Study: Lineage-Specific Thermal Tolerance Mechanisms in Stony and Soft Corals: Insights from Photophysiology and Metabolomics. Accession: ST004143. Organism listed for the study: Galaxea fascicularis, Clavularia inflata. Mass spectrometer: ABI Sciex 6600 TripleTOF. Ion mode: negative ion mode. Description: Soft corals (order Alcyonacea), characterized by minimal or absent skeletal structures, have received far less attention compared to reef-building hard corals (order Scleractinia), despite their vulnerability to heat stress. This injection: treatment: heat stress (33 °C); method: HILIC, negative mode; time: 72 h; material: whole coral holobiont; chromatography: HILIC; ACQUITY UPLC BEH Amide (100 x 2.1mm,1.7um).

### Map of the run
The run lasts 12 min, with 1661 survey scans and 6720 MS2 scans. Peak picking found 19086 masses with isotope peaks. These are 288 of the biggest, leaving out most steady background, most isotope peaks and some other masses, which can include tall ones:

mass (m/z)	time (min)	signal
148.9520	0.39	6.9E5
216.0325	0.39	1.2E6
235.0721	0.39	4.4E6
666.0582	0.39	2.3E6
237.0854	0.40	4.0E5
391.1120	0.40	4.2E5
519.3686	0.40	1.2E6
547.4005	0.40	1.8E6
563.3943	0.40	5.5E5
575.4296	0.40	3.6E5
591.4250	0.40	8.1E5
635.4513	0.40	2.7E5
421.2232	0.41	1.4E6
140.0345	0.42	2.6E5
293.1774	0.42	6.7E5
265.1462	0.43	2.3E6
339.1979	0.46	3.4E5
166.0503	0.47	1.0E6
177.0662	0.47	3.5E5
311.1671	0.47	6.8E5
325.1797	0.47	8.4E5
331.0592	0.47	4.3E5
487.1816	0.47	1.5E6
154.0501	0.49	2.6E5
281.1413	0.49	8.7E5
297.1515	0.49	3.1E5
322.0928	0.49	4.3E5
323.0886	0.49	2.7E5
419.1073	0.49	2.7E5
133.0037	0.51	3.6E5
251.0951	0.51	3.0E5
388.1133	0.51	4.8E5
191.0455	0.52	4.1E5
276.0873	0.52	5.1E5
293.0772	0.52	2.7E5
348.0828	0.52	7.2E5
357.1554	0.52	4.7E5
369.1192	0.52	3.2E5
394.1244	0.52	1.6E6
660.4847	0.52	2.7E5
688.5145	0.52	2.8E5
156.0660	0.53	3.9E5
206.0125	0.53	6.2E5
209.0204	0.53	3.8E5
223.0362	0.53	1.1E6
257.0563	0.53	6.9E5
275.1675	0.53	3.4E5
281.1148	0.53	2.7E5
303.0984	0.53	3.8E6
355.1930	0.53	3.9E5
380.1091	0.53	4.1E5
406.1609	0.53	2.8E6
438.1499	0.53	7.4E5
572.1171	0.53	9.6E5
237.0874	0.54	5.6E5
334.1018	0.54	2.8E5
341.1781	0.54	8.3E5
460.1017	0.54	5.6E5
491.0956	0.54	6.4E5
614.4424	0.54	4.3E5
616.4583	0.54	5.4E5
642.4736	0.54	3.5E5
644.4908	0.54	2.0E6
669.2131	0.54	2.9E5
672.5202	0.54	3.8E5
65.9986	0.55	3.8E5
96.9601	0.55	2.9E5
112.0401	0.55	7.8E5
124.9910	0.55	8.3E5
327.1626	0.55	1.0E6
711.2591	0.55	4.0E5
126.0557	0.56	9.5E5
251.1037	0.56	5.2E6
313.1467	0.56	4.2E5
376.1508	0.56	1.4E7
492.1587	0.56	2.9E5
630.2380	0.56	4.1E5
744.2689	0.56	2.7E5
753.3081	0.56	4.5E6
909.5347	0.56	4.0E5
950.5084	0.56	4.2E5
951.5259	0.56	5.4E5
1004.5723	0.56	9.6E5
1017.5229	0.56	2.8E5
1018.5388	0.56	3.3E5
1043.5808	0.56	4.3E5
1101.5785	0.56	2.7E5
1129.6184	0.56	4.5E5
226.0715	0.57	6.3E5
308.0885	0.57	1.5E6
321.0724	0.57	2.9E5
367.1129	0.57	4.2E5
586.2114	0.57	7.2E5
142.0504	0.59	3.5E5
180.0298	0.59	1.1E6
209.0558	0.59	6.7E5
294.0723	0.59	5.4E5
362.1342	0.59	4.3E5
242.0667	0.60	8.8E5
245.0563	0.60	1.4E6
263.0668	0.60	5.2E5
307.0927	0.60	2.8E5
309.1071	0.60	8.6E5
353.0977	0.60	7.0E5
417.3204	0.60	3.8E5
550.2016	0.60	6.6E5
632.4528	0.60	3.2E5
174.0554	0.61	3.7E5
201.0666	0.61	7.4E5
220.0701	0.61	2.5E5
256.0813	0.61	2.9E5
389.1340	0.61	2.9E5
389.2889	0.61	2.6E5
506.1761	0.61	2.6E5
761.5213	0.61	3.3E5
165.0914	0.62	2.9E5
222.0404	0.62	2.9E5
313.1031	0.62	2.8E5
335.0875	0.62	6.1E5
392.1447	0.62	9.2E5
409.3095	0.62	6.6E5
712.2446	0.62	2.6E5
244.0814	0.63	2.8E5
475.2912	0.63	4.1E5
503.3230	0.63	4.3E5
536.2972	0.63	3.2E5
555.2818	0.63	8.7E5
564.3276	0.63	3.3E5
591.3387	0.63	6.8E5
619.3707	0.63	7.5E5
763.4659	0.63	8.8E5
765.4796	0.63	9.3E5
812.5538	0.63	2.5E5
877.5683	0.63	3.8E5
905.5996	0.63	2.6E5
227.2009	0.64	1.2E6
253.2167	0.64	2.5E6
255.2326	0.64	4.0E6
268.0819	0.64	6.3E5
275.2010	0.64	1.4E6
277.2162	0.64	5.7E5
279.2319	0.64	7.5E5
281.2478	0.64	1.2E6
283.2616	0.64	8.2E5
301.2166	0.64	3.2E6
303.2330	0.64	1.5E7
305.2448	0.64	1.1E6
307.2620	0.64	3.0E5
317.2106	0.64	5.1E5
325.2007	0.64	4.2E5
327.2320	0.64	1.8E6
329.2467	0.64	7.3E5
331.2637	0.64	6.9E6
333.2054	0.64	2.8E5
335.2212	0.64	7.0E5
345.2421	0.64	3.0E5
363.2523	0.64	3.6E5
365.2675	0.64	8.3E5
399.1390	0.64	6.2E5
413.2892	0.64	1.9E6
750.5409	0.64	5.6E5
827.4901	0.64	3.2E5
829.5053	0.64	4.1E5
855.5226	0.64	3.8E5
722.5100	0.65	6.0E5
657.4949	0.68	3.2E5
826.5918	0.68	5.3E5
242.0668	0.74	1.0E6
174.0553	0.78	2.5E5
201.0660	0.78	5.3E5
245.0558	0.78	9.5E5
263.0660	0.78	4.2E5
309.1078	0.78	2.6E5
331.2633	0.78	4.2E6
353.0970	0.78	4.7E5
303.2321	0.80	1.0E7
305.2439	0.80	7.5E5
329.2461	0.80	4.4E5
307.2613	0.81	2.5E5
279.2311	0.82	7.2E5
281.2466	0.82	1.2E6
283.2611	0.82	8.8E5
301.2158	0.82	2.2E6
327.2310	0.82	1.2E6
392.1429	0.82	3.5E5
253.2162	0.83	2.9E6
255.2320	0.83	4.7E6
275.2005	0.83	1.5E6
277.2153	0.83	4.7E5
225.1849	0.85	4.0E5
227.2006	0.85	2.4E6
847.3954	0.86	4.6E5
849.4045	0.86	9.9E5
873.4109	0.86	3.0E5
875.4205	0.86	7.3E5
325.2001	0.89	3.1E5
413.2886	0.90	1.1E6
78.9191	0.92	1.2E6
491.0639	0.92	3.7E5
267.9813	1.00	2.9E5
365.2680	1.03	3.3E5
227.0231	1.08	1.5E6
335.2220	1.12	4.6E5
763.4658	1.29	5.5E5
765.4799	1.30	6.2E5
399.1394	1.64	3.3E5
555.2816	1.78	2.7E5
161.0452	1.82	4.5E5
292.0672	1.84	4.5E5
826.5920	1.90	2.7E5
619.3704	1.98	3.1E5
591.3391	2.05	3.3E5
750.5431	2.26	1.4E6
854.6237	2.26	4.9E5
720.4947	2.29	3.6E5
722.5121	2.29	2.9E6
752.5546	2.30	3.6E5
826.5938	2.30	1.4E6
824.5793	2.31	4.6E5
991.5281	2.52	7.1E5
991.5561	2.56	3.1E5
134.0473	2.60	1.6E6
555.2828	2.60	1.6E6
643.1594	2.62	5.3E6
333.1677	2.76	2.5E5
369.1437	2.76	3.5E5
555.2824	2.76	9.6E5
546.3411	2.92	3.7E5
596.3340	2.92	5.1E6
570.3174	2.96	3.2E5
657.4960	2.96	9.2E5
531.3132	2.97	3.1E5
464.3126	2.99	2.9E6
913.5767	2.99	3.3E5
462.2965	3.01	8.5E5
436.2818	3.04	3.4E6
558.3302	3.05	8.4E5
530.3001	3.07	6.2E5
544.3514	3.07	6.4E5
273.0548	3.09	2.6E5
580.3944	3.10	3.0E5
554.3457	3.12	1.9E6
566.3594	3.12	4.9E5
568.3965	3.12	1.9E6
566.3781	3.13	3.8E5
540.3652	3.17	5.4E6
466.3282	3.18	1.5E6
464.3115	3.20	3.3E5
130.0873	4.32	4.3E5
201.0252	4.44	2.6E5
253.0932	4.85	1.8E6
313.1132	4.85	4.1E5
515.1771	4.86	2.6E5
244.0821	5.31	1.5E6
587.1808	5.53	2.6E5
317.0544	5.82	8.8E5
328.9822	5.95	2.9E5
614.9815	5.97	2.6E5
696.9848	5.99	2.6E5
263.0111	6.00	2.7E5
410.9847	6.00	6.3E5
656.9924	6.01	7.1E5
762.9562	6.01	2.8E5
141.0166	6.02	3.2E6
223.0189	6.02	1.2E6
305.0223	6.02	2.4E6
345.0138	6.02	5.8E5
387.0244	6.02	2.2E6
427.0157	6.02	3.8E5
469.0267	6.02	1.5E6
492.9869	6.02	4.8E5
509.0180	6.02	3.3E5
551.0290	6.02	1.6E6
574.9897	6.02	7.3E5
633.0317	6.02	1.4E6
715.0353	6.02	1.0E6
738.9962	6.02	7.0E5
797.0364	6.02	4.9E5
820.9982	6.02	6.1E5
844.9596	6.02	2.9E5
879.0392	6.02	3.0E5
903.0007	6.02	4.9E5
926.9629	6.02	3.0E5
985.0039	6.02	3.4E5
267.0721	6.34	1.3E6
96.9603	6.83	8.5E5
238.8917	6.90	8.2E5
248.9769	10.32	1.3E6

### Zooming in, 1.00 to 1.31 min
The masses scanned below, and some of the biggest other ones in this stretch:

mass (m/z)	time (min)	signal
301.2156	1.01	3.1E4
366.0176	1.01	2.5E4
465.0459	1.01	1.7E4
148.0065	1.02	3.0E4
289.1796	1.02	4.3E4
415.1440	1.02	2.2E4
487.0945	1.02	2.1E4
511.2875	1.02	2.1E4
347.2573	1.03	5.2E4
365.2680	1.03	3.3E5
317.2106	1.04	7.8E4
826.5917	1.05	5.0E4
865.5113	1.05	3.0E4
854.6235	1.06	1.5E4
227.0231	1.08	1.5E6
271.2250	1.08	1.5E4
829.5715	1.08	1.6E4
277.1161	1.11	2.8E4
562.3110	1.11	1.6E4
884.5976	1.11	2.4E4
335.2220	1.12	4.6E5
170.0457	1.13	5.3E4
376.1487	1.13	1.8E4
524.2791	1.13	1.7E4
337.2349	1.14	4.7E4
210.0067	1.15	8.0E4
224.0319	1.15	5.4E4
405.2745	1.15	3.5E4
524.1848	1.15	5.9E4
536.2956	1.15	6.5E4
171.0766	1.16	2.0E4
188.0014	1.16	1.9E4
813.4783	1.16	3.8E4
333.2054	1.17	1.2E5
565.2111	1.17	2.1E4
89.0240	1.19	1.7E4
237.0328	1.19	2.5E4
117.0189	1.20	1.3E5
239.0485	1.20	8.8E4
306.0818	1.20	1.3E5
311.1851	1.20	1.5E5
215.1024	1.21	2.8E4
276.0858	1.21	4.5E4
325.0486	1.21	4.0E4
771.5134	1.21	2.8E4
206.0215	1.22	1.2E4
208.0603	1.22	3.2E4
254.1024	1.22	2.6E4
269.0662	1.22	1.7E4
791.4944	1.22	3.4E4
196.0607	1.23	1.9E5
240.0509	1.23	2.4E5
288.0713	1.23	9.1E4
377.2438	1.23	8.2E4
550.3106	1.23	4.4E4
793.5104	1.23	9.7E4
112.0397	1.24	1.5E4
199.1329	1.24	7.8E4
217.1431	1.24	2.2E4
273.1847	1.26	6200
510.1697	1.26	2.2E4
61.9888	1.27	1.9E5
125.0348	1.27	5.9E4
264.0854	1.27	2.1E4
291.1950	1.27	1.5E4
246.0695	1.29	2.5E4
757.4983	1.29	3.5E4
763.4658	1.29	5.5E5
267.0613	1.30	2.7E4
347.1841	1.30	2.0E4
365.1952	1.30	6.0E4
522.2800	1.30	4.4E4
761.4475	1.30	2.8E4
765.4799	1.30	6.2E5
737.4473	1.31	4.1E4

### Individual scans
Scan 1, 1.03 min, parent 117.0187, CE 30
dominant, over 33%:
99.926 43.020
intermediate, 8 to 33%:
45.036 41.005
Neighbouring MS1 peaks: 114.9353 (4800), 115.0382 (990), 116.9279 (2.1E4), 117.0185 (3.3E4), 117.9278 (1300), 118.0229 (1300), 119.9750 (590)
Ion C4H5O4-, likely [M-H]- of C4H6O4; structure open. Estimated probability 0.99.
Assigned peaks: 41.005 = C2HO- (C2H4O3 lost) | 43.020 = C2H3O- (C2H2O3 lost) | 45.036 = C2H5O- (C2O3 lost)
Candidates for C4H6O4 [M-H]-, with the chance of each: 2-ethoxy-2-oxoacetic acid, CCOC(=O)C(=O)O (36%) | other (64%)

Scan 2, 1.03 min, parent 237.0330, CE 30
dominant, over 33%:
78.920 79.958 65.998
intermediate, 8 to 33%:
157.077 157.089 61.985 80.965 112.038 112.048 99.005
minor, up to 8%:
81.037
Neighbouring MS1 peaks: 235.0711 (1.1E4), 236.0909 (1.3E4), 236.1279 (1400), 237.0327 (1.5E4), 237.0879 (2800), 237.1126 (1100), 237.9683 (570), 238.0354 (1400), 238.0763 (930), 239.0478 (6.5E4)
Likely inorganic or metal-containing ion. Estimated probability 0.80.

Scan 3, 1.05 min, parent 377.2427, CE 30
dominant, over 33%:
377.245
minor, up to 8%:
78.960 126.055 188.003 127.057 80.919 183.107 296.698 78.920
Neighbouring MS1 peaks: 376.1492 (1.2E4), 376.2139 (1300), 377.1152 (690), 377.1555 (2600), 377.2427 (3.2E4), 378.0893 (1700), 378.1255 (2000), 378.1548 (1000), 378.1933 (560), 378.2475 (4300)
Composition C19H38O5P-; not identified further. This scan alone may not settle the call.

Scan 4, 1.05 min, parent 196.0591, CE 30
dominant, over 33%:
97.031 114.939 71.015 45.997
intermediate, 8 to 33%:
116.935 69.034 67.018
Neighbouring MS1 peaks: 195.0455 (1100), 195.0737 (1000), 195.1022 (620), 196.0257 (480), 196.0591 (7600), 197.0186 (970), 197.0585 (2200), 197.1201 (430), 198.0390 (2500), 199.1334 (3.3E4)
Ion C9H10NO4-, likely [M-H]- of C9H11NO4; structure open. This scan alone may not settle the call. Estimated probability 0.81.
Assigned peaks: 67.018 = C4H3O- | 69.034 = C4H5O- | 71.015 = C3H3O2- | 97.031 = C5H5O2- (C4H5NO2 lost)

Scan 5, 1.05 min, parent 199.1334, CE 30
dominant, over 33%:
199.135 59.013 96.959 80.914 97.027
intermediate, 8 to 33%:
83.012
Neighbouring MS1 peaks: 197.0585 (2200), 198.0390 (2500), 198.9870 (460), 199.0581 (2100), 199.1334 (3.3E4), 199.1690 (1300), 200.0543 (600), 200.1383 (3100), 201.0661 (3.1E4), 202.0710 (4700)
Ion formula probably C11H19O3-.

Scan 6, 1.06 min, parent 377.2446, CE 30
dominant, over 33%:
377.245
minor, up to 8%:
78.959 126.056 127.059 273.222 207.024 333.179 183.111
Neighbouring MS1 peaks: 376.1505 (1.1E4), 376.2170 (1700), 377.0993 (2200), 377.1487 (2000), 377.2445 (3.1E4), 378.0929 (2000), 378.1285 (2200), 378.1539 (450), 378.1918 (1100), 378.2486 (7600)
Ion C19H38O5P-, likely [M-H]- of C19H39O5P; structure open. This scan alone may not settle the call. Estimated probability 0.91.
Assigned peaks: 78.959 = O3P- | 273.222 = C19H29O- | 377.245 = precursor
Candidates for C19H39O5P [M-H]-, with the chance of each: CCCCCCCCCCCCCCCCOCC1COP(=O)(O)O1 (11%) | other (89%)

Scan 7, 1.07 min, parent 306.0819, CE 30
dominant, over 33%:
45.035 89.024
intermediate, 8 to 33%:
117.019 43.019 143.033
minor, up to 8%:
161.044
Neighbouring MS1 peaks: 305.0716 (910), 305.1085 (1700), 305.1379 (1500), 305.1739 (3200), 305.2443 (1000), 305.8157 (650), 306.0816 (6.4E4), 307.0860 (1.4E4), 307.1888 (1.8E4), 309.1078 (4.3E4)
Ion formula probably C11H16NO9-. Estimated probability 0.50.
Assigned peaks: 43.019 = C2H3O- | 45.035 = C2H5O- | 89.024 = C3H5O3- | 117.019 = C4H5O4- | 161.044 = C6H9O5-

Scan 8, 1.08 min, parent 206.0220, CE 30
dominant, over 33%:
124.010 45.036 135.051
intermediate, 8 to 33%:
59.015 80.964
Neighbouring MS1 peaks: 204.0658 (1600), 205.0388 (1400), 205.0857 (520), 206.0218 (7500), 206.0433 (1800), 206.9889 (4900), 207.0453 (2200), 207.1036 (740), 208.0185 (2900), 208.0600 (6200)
Ion formula probably C7H9ClNO4-. Another ion of the same compound would help confirm this. Much of the strong signal is not assigned to this ion.

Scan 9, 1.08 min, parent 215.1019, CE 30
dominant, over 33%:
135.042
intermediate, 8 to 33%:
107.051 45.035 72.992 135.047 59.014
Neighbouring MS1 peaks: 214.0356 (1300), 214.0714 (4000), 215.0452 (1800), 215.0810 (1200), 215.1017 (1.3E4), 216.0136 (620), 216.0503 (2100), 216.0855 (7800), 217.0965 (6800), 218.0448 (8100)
Ion formula probably C9H15N2O4-. Estimated probability 0.65.
Assigned peaks: 45.035 = C2H5O- | 59.014 = C2H3O2- | 72.992 = C2HO3- | 107.051 = C7H7O- | 135.042 = C3H7N2O4- (C6H8 lost) | 135.047 = C8H7O2-

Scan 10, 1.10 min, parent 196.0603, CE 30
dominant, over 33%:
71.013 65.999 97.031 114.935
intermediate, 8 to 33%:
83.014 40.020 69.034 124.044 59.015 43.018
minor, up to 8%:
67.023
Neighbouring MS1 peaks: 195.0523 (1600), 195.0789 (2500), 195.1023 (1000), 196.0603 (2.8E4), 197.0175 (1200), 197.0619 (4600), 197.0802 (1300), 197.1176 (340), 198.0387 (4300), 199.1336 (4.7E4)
Ion C9H10NO4-, likely [M-H]- of C9H11NO4; structure open. This scan alone may not settle the call. Estimated probability 0.77.
Assigned peaks: 40.020 = C2H2N- | 43.018 = C2H3O- | 59.015 = C2H3O2- | 65.999 = C3NO- | 69.034 = C4H5O- | 71.013 = C3H3O2- | 83.014 = C4H3O2- | 97.031 = C5H5O2- (C4H5NO2 lost)

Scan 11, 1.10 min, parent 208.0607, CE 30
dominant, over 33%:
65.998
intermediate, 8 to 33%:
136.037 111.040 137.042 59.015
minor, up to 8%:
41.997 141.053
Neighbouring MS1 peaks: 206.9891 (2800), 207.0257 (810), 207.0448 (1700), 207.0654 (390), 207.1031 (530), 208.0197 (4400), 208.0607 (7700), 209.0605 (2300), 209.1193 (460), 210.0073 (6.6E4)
Ion formula probably C10H10NO4-. This scan alone may not settle the call. Estimated probability 0.72.
Assigned peaks: 41.997 = CNO- | 59.015 = C2H3O2- | 65.998 = C3NO-

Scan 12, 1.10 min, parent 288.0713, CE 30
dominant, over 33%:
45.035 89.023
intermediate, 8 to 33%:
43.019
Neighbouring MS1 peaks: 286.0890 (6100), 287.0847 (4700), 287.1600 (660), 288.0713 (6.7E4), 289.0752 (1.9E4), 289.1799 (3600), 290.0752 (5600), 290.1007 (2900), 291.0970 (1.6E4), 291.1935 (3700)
Ion formula probably C11H14NO8-. Estimated probability 0.61.
Assigned peaks: 43.019 = C2H3O- | 45.035 = C2H5O- | 89.023 = C3H5O3-

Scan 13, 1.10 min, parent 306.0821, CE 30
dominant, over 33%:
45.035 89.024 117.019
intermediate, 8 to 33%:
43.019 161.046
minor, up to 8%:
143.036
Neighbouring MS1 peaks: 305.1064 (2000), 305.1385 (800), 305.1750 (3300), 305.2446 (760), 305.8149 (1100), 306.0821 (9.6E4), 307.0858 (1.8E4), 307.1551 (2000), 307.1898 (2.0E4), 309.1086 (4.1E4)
Ion formula probably C11H16NO9-. Estimated probability 0.50.
Assigned peaks: 43.019 = C2H3O- | 45.035 = C2H5O- | 89.024 = C3H5O3- | 117.019 = C4H5O4- | 143.036 = C6H7O4- | 161.046 = C6H9O5-

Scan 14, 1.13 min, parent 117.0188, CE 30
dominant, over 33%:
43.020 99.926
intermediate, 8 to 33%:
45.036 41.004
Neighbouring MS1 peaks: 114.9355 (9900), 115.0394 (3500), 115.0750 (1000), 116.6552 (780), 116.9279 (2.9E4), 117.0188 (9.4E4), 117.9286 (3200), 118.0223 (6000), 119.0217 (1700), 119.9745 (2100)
Elutes with scan 7, whose fragments include this mass, so it may be a piece formed before the scan. Going by this scan only: Ion C4H5O4-, likely [M-H]- of C4H6O4; structure open. Estimated probability 0.99.
Assigned peaks: 41.004 = C2HO- (C2H4O3 lost) | 43.020 = C2H3O- (C2H2O3 lost) | 45.036 = C2H5O- (C2O3 lost)
Candidates for C4H6O4 [M-H]-, with the chance of each: 2-ethoxy-2-oxoacetic acid, CCOC(=O)C(=O)O (36%) | other (64%)

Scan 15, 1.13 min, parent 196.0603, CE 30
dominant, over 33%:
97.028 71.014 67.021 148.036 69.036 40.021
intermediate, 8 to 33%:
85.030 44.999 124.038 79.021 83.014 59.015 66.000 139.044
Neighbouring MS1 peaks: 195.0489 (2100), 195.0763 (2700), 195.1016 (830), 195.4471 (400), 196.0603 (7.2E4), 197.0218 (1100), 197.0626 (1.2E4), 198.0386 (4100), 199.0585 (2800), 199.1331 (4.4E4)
Ion C9H10NO4-, likely [M-H]- of C9H11NO4; structure open. Estimated probability 0.88.
Assigned peaks: 40.021 = C2H2N- | 44.999 = CHO2- | 59.015 = C2H3O2- | 66.000 = C3NO- | 67.021 = C4H3O- | 69.036 = C4H5O- | 71.014 = C3H3O2- | 79.021 = C5H3O- | 83.014 = C4H3O2- | 85.030 = C4H5O2- | 97.028 = C5H5O2- (C4H5NO2 lost)

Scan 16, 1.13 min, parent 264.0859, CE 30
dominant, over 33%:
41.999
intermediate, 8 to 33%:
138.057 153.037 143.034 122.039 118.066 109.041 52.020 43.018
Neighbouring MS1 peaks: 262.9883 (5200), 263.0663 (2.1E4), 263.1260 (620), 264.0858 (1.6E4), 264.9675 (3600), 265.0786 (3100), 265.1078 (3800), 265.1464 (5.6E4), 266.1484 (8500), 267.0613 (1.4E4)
Ion C13H14NO5-, likely [M-H]- of C13H15NO5; structure open. Estimated probability 0.71. Class: Carboxylic acids and derivatives. This scan alone may not settle the call.
Assigned peaks: 41.999 = CNO- | 43.018 = C2H3O- | 52.020 = C3H2N- | 118.066 = C8H8N- | 138.057 = C7H8NO2- | 143.034 = C6H7O4-
Candidates for C13H15NO5 [M-H]-, with the chance of each: 2-[(2-ethoxy-2-oxoacetyl)amino]-3-phenylpropanoic acid, CCOC(=O)C(=O)NC(Cc1ccccc1)C(=O)O (26%) | other (74%)

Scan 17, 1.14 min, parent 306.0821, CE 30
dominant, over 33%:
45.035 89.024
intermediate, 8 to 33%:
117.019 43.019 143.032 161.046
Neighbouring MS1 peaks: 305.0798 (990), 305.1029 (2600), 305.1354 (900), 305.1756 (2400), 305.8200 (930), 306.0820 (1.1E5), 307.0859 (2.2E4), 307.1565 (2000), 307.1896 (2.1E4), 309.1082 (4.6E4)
Ion formula probably C11H16NO9-. Estimated probability 0.50.
Assigned peaks: 43.019 = C2H3O- | 45.035 = C2H5O- | 89.024 = C3H5O3- | 117.019 = C4H5O4- | 161.046 = C6H9O5-

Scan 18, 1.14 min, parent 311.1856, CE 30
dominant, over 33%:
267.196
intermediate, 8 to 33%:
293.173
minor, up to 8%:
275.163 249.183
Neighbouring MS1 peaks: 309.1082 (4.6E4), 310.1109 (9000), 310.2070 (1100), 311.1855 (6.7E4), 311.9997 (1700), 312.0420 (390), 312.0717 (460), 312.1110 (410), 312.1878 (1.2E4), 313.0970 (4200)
Ion C17H27O5-, likely [M-H]- of C17H28O5; structure open. Estimated probability 0.98.
Assigned peaks: 249.183 = C16H25O2- (CH2O3 lost) | 267.196 = C16H27O3- (CO2 lost) | 275.163 = C17H23O3- (2 H2O lost) | 293.173 = C17H25O4- (H2O lost)
Candidates for C17H28O5 [M-H]-, with the chance of each: 11-(2-hydroxy-3,4-dimethyl-5-oxofuran-2-yl)undecanoic acid, CC1=C(C)C(O)(CCCCCCCCCCC(=O)O)OC1=O (35%) | other (65%)

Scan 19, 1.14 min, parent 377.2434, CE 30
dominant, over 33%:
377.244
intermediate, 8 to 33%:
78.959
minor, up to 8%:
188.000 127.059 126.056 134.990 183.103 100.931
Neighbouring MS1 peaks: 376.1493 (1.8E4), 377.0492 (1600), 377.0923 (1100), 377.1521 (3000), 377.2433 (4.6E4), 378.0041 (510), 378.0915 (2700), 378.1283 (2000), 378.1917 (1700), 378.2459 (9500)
Ion C19H38O5P-, likely [M-H]- of C19H39O5P; structure open. This scan alone may not settle the call. Estimated probability 0.91.
Assigned peaks: 78.959 = O3P- | 377.244 = precursor
Candidates for C19H39O5P [M-H]-, with the chance of each: CCCCCCCCCCCCCCCCOCC1COP(=O)(O)O1 (11%) | other (89%)

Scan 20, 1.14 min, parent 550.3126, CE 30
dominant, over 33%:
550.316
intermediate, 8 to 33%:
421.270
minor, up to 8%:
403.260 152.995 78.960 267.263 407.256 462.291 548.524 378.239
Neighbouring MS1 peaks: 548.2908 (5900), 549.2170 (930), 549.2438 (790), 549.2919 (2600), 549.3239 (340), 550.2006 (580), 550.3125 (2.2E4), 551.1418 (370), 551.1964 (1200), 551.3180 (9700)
Ion formula probably C26H49NO9P-. Estimated probability 0.51.
Assigned peaks: 78.960 = O3P- | 152.995 = C3H6O5P- | 378.239 = C18H37NO5P- | 403.260 = C21H40O5P- | 407.256 = C20H40O6P- | 421.270 = C21H42O6P- | 462.291 = C26H40NO6- | 550.316 = precursor

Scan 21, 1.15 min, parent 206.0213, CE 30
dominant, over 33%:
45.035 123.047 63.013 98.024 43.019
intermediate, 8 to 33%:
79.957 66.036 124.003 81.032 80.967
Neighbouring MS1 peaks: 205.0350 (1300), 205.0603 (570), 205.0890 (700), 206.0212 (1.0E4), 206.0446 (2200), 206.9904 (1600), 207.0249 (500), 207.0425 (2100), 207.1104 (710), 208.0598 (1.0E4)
Ion formula probably C7H9ClNO4-. Another ion of the same compound would help confirm this. Estimated probability 0.67.
Assigned peaks: 43.019 = C2H3O- | 45.035 = C2H5O- | 66.036 = C4H4N- | 98.024 = C4H4NO2- | 123.047 = C7H7O2- (H2ClNO2 lost)

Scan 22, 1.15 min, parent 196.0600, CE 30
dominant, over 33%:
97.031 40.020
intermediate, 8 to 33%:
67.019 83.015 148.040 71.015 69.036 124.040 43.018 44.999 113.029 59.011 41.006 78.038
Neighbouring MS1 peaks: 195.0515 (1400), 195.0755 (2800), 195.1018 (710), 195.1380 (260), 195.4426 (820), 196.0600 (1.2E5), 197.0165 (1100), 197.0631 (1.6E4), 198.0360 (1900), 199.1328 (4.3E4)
Ion C9H10NO4-, likely [M-H]- of C9H11NO4; structure open. Estimated probability 0.87.
Assigned peaks: 40.020 = C2H2N- | 43.018 = C2H3O- | 44.999 = CHO2- | 67.019 = C4H3O- | 69.036 = C4H5O- | 71.015 = C3H3O2- | 83.015 = C4H3O2- | 97.031 = C5H5O2- (C4H5NO2 lost) | 124.040 = C6H6NO2- (C3H4O2 lost) | 148.040 = C8H6NO2- (CH4O2 lost)

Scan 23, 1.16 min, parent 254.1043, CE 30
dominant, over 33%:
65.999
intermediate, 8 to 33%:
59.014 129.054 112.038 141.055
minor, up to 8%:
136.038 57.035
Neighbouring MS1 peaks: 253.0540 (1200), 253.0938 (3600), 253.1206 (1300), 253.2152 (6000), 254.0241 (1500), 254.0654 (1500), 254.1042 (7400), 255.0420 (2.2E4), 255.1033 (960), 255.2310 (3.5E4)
Ion C12H16NO5-, likely [M-H]- of C12H17NO5; structure open. Estimated probability 0.75.
Assigned peaks: 57.035 = C3H5O- | 59.014 = C2H3O2- | 65.999 = C3NO- | 129.054 = C6H9O3- | 141.055 = C7H9O3-

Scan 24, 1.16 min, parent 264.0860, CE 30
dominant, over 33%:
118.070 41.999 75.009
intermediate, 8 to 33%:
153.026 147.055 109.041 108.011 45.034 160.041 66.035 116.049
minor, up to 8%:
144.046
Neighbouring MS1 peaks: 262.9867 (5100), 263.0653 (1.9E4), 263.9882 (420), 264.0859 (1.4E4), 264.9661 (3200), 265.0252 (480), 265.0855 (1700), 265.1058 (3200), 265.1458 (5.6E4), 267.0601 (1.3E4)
Ion C13H14NO5-, likely [M-H]- of C13H15NO5; structure open. Estimated probability 0.72. Class: Carboxylic acids and derivatives. This scan alone may not settle the call.
Assigned peaks: 41.999 = CNO- | 45.034 = C2H5O- | 66.035 = C4H4N- | 75.009 = C2H3O3- | 116.049 = C8H6N- | 144.046 = C9H6NO- | 160.041 = C9H6NO2-
Candidates for C13H15NO5 [M-H]-, with the chance of each: 2-[(2-ethoxy-2-oxoacetyl)amino]-3-phenylpropanoic acid, CCOC(=O)C(=O)NC(Cc1ccccc1)C(=O)O (26%) | other (74%)

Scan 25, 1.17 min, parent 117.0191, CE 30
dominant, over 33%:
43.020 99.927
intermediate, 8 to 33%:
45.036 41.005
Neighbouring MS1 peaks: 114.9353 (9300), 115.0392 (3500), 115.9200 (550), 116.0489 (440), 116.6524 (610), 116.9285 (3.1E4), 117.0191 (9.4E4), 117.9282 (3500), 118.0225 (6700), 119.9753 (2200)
Appears at about the same time as scan 7, whose fragments include this mass, so it may be a piece formed before the scan. Without that clue: Ion C4H5O4-, likely [M-H]- of C4H6O4; structure open. Estimated probability 0.99.
Assigned peaks: 41.005 = C2HO- (C2H4O3 lost) | 43.020 = C2H3O- (C2H2O3 lost) | 45.036 = C2H5O- (C2O3 lost)
Candidates for C4H6O4 [M-H]-, with the chance of each: 2-ethoxy-2-oxoacetic acid, CCOC(=O)C(=O)O (36%) | other (64%)

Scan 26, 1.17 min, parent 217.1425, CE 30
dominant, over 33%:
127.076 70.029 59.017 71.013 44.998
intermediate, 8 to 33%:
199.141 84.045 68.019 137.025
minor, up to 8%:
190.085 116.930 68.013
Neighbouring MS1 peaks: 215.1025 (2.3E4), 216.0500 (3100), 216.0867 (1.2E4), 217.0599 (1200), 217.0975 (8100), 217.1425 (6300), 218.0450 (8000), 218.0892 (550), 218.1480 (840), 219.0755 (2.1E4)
Composition C11H21O4-; not identified further. Estimated probability 0.93.
Assigned peaks: 44.998 = CHO2- | 71.013 = C3H3O2- | 127.076 = C7H11O2- (C4H10O2 lost)

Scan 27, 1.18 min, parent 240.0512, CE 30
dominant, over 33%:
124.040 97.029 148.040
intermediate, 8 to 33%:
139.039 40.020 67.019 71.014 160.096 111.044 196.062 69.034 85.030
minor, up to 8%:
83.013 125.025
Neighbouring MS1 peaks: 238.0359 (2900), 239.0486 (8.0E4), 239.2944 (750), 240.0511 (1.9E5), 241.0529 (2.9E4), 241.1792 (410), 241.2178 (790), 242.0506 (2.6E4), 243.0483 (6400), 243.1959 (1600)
Ion C10H10NO6-, likely [M-H]- of C10H11NO6; structure open. Estimated probability 0.82.
Assigned peaks: 40.020 = C2H2N- | 67.019 = C4H3O- | 69.034 = C4H5O- | 71.014 = C3H3O2- | 83.013 = C4H3O2- | 85.030 = C4H5O2- | 97.029 = C5H5O2- | 111.044 = C6H7O2- | 124.040 = C6H6NO2- | 125.025 = C6H5O3- | 139.039 = C7H7O3- | 148.040 = C8H6NO2- (C2H4O4 lost) | 196.062 = C9H10NO4- (CO2 lost)

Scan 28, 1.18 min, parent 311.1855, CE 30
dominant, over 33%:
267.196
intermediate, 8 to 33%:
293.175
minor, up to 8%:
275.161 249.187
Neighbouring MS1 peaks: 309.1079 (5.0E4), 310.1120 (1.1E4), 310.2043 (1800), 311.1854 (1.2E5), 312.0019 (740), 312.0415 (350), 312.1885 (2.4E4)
Ion C17H27O5-, likely [M-H]- of C17H28O5; structure open. Estimated probability 0.98.
Assigned peaks: 249.187 = C16H25O2- (CH2O3 lost) | 267.196 = C16H27O3- (CO2 lost) | 293.175 = C17H25O4- (H2O lost)
Candidates for C17H28O5 [M-H]-, with the chance of each: 11-(2-hydroxy-3,4-dimethyl-5-oxofuran-2-yl)undecanoic acid, CC1=C(C)C(O)(CCCCCCCCCCC(=O)O)OC1=O (35%) | other (65%)

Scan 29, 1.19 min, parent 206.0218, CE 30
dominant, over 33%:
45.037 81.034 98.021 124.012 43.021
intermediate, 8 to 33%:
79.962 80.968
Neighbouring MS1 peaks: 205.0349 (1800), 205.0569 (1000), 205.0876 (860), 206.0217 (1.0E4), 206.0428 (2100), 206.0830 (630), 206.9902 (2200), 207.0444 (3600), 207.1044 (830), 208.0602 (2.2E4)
Ion formula probably C7H9ClNO4-. Another ion of the same compound would help confirm this. Much of the strong signal is not assigned to this ion.

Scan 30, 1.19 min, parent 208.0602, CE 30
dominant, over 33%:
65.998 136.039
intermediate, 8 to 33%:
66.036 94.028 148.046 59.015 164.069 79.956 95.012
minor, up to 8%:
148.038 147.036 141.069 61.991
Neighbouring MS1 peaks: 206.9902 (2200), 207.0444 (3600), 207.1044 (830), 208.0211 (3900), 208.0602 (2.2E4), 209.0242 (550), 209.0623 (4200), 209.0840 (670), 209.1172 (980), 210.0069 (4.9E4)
Ion C10H10NO4-, likely [M-H]- of C10H11NO4; structure open. Estimated probability 0.71.
Assigned peaks: 59.015 = C2H3O2- | 65.998 = C3NO- | 66.036 = C4H4N- | 94.028 = C5H4NO- | 95.012 = C5H3O2- | 136.039 = C7H6NO2- (C3H4O2 lost)

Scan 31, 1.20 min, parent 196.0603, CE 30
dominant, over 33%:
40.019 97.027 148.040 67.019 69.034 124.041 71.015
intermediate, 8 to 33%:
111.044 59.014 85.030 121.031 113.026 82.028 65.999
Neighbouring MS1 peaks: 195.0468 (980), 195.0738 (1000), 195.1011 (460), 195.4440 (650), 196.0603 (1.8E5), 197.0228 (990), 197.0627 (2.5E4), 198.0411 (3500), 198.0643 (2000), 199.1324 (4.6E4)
Elutes with scan 27, which has this ion among its fragments, so it may be a piece formed before the scan. Going by this scan only: Composition C9H10NO4-; not identified further. Estimated probability 0.94.
Assigned peaks: 40.019 = C2H2N- | 59.014 = C2H3O2- | 65.999 = C3NO- | 67.019 = C4H3O- | 69.034 = C4H5O- | 71.015 = C3H3O2- | 82.028 = C4H4NO- | 85.030 = C4H5O2- | 111.044 = C6H7O2- (C3H3NO2 lost) | 113.026 = C5H5O3- (C4H5NO lost) | 121.031 = C7H5O2- (C2H5NO2 lost) | 124.041 = C6H6NO2- (C3H4O2 lost) | 148.040 = C8H6NO2- (CH4O2 lost)

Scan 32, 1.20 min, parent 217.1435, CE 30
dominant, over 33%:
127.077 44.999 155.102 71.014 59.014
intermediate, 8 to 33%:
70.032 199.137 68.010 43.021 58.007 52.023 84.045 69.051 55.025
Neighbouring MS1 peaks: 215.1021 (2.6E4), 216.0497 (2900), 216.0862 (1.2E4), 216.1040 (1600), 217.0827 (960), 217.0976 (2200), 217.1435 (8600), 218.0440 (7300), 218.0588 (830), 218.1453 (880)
Composition C11H21O4-; not identified further. Estimated probability 0.99.
Assigned peaks: 43.021 = C2H3O- | 44.999 = CHO2- | 59.014 = C2H3O2- | 71.014 = C3H3O2- | 127.077 = C7H11O2- (C4H10O2 lost)

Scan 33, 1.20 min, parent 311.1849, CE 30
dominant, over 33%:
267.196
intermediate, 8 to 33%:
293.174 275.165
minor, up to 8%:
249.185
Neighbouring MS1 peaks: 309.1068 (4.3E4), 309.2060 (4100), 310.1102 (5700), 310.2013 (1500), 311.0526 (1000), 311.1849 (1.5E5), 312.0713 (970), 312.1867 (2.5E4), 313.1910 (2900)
Ion C17H27O5-, likely [M-H]- of C17H28O5; structure open. Estimated probability 0.98.
Assigned peaks: 249.185 = C16H25O2- (CH2O3 lost) | 267.196 = C16H27O3- (CO2 lost) | 275.165 = C17H23O3- (2 H2O lost) | 293.174 = C17H25O4- (H2O lost)
Candidates for C17H28O5 [M-H]-, with the chance of each: 11-(2-hydroxy-3,4-dimethyl-5-oxofuran-2-yl)undecanoic acid, CC1=C(C)C(O)(CCCCCCCCCCC(=O)O)OC1=O (35%) | other (65%)

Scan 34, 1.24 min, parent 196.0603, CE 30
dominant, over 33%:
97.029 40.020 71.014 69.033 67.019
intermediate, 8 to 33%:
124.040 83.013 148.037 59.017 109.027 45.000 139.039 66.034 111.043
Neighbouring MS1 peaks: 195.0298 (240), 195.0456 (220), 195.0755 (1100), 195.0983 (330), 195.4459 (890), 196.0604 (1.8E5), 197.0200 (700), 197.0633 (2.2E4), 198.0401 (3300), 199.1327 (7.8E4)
Elutes with scan 27, whose fragments include this mass, so it may be a piece broken off in the ion source. Without that clue: Composition C9H10NO4-; not identified further. Estimated probability 0.94.
Assigned peaks: 40.020 = C2H2N- | 45.000 = CHO2- | 66.034 = C4H4N- | 67.019 = C4H3O- | 69.033 = C4H5O- | 71.014 = C3H3O2- | 83.013 = C4H3O2- | 97.029 = C5H5O2- (C4H5NO2 lost) | 111.043 = C6H7O2- (C3H3NO2 lost) | 124.040 = C6H6NO2- (C3H4O2 lost) | 139.039 = C7H7O3- (C2H3NO lost)

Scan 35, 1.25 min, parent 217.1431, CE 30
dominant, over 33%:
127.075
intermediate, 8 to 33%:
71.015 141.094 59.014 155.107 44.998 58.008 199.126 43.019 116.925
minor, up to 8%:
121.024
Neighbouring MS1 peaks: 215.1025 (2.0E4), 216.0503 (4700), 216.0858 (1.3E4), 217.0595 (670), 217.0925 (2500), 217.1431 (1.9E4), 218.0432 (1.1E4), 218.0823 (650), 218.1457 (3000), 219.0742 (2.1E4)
Composition C11H21O4-; not identified further. Estimated probability 0.93.
Assigned peaks: 43.019 = C2H3O- | 44.998 = CHO2- | 59.014 = C2H3O2- | 71.015 = C3H3O2- | 127.075 = C7H11O2- (C4H10O2 lost) | 141.094 = C8H13O2- (C3H8O2 lost) | 155.107 = C9H15O2- (C2H6O2 lost)

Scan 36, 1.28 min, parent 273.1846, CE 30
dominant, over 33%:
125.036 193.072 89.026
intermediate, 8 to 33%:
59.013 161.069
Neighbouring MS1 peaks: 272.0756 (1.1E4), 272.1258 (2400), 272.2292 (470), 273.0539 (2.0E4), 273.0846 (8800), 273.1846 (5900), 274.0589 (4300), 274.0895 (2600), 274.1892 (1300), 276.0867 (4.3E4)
Ion formula probably C18H25O2-. Another ion of the same compound would help confirm this. Much of the strong signal is not assigned to this ion. The spectrum may be mixed.

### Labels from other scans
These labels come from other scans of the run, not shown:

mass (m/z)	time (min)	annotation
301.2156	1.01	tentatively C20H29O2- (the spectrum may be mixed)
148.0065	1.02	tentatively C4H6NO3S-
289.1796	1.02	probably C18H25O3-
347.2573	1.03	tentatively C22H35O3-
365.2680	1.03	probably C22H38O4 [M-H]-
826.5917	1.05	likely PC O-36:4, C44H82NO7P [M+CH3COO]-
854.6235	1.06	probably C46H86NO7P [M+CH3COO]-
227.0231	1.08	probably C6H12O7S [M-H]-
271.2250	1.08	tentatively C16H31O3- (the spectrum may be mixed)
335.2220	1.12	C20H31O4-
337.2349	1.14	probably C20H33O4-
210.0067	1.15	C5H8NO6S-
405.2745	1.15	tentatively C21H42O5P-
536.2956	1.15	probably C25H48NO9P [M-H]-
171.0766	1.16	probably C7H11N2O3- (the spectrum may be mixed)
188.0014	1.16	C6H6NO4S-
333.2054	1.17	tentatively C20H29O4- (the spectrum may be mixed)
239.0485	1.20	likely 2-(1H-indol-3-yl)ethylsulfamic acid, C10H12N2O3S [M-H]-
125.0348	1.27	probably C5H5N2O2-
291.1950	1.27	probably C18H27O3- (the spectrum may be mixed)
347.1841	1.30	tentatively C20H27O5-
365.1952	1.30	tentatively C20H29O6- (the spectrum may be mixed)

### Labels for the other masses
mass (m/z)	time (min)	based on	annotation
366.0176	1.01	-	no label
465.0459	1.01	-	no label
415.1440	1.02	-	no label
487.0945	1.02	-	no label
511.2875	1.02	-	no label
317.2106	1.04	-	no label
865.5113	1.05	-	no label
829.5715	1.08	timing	probably [M+NO3]- of the molecule that gives 826.5917 (likely PC O-36:4)
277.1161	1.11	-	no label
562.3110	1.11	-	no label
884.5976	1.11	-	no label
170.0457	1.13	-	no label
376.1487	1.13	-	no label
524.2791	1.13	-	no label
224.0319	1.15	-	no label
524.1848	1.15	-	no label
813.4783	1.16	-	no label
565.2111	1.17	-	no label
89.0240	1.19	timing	probably an in-source fragment of the molecule that gives 306.0818 (tentatively C11H16NO9-)
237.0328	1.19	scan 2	probably an inorganic or metal-containing ion
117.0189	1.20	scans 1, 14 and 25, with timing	C4H5O4-, probably an in-source fragment of the molecule that gives 306.0818 (tentatively C11H16NO9-)
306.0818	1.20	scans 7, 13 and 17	tentatively C11H16NO9-
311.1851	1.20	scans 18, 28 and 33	probably C17H28O5 [M-H]-
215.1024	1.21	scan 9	tentatively C9H15N2O4-
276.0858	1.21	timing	probably [M+Na-2H]- of the molecule that gives 254.1024 (C12H17NO5)
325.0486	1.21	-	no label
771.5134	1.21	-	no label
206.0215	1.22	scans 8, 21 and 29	tentatively C7H9ClNO4- (the spectrum may be mixed)
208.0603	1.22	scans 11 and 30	probably C10H11NO4 [M-H]-
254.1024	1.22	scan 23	probably C12H17NO5 [M-H]-
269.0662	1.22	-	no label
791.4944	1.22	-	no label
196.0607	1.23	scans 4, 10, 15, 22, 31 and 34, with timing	C9H10NO4-, probably an in-source fragment of the molecule that gives 240.0509 (C10H11NO6)
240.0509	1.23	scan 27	probably C10H11NO6 [M-H]-
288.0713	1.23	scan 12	tentatively C11H14NO8-
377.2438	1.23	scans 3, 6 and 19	probably C19H39O5P [M-H]-
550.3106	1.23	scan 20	tentatively C26H49NO9P-
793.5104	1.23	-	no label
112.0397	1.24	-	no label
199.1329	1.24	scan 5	tentatively C11H19O3-
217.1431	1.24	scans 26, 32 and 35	C11H21O4-
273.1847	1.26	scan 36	tentatively C18H25O2- (the spectrum may be mixed)
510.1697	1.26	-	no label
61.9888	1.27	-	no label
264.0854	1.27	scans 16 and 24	probably C13H15NO5 [M-H]-
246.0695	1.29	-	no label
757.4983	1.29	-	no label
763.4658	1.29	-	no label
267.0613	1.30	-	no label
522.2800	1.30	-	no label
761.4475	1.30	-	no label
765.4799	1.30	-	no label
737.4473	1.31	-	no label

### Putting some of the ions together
- At 1.05 min, 2 masses probably come from one molecule, likely PC O-36:4 (C44H82NO7P): 826.5917 [M+CH3COO]- and 829.5715 [M+NO3]-.
- At 1.22 min, 2 masses probably come from one molecule, C12H17NO5: 254.1024 [M-H]- and 276.0858 [M+Na-2H]-.
- At 1.23 min, 2 masses probably come from one molecule, C10H11NO6: 240.0509 [M-H]- and 196.0607 fragment.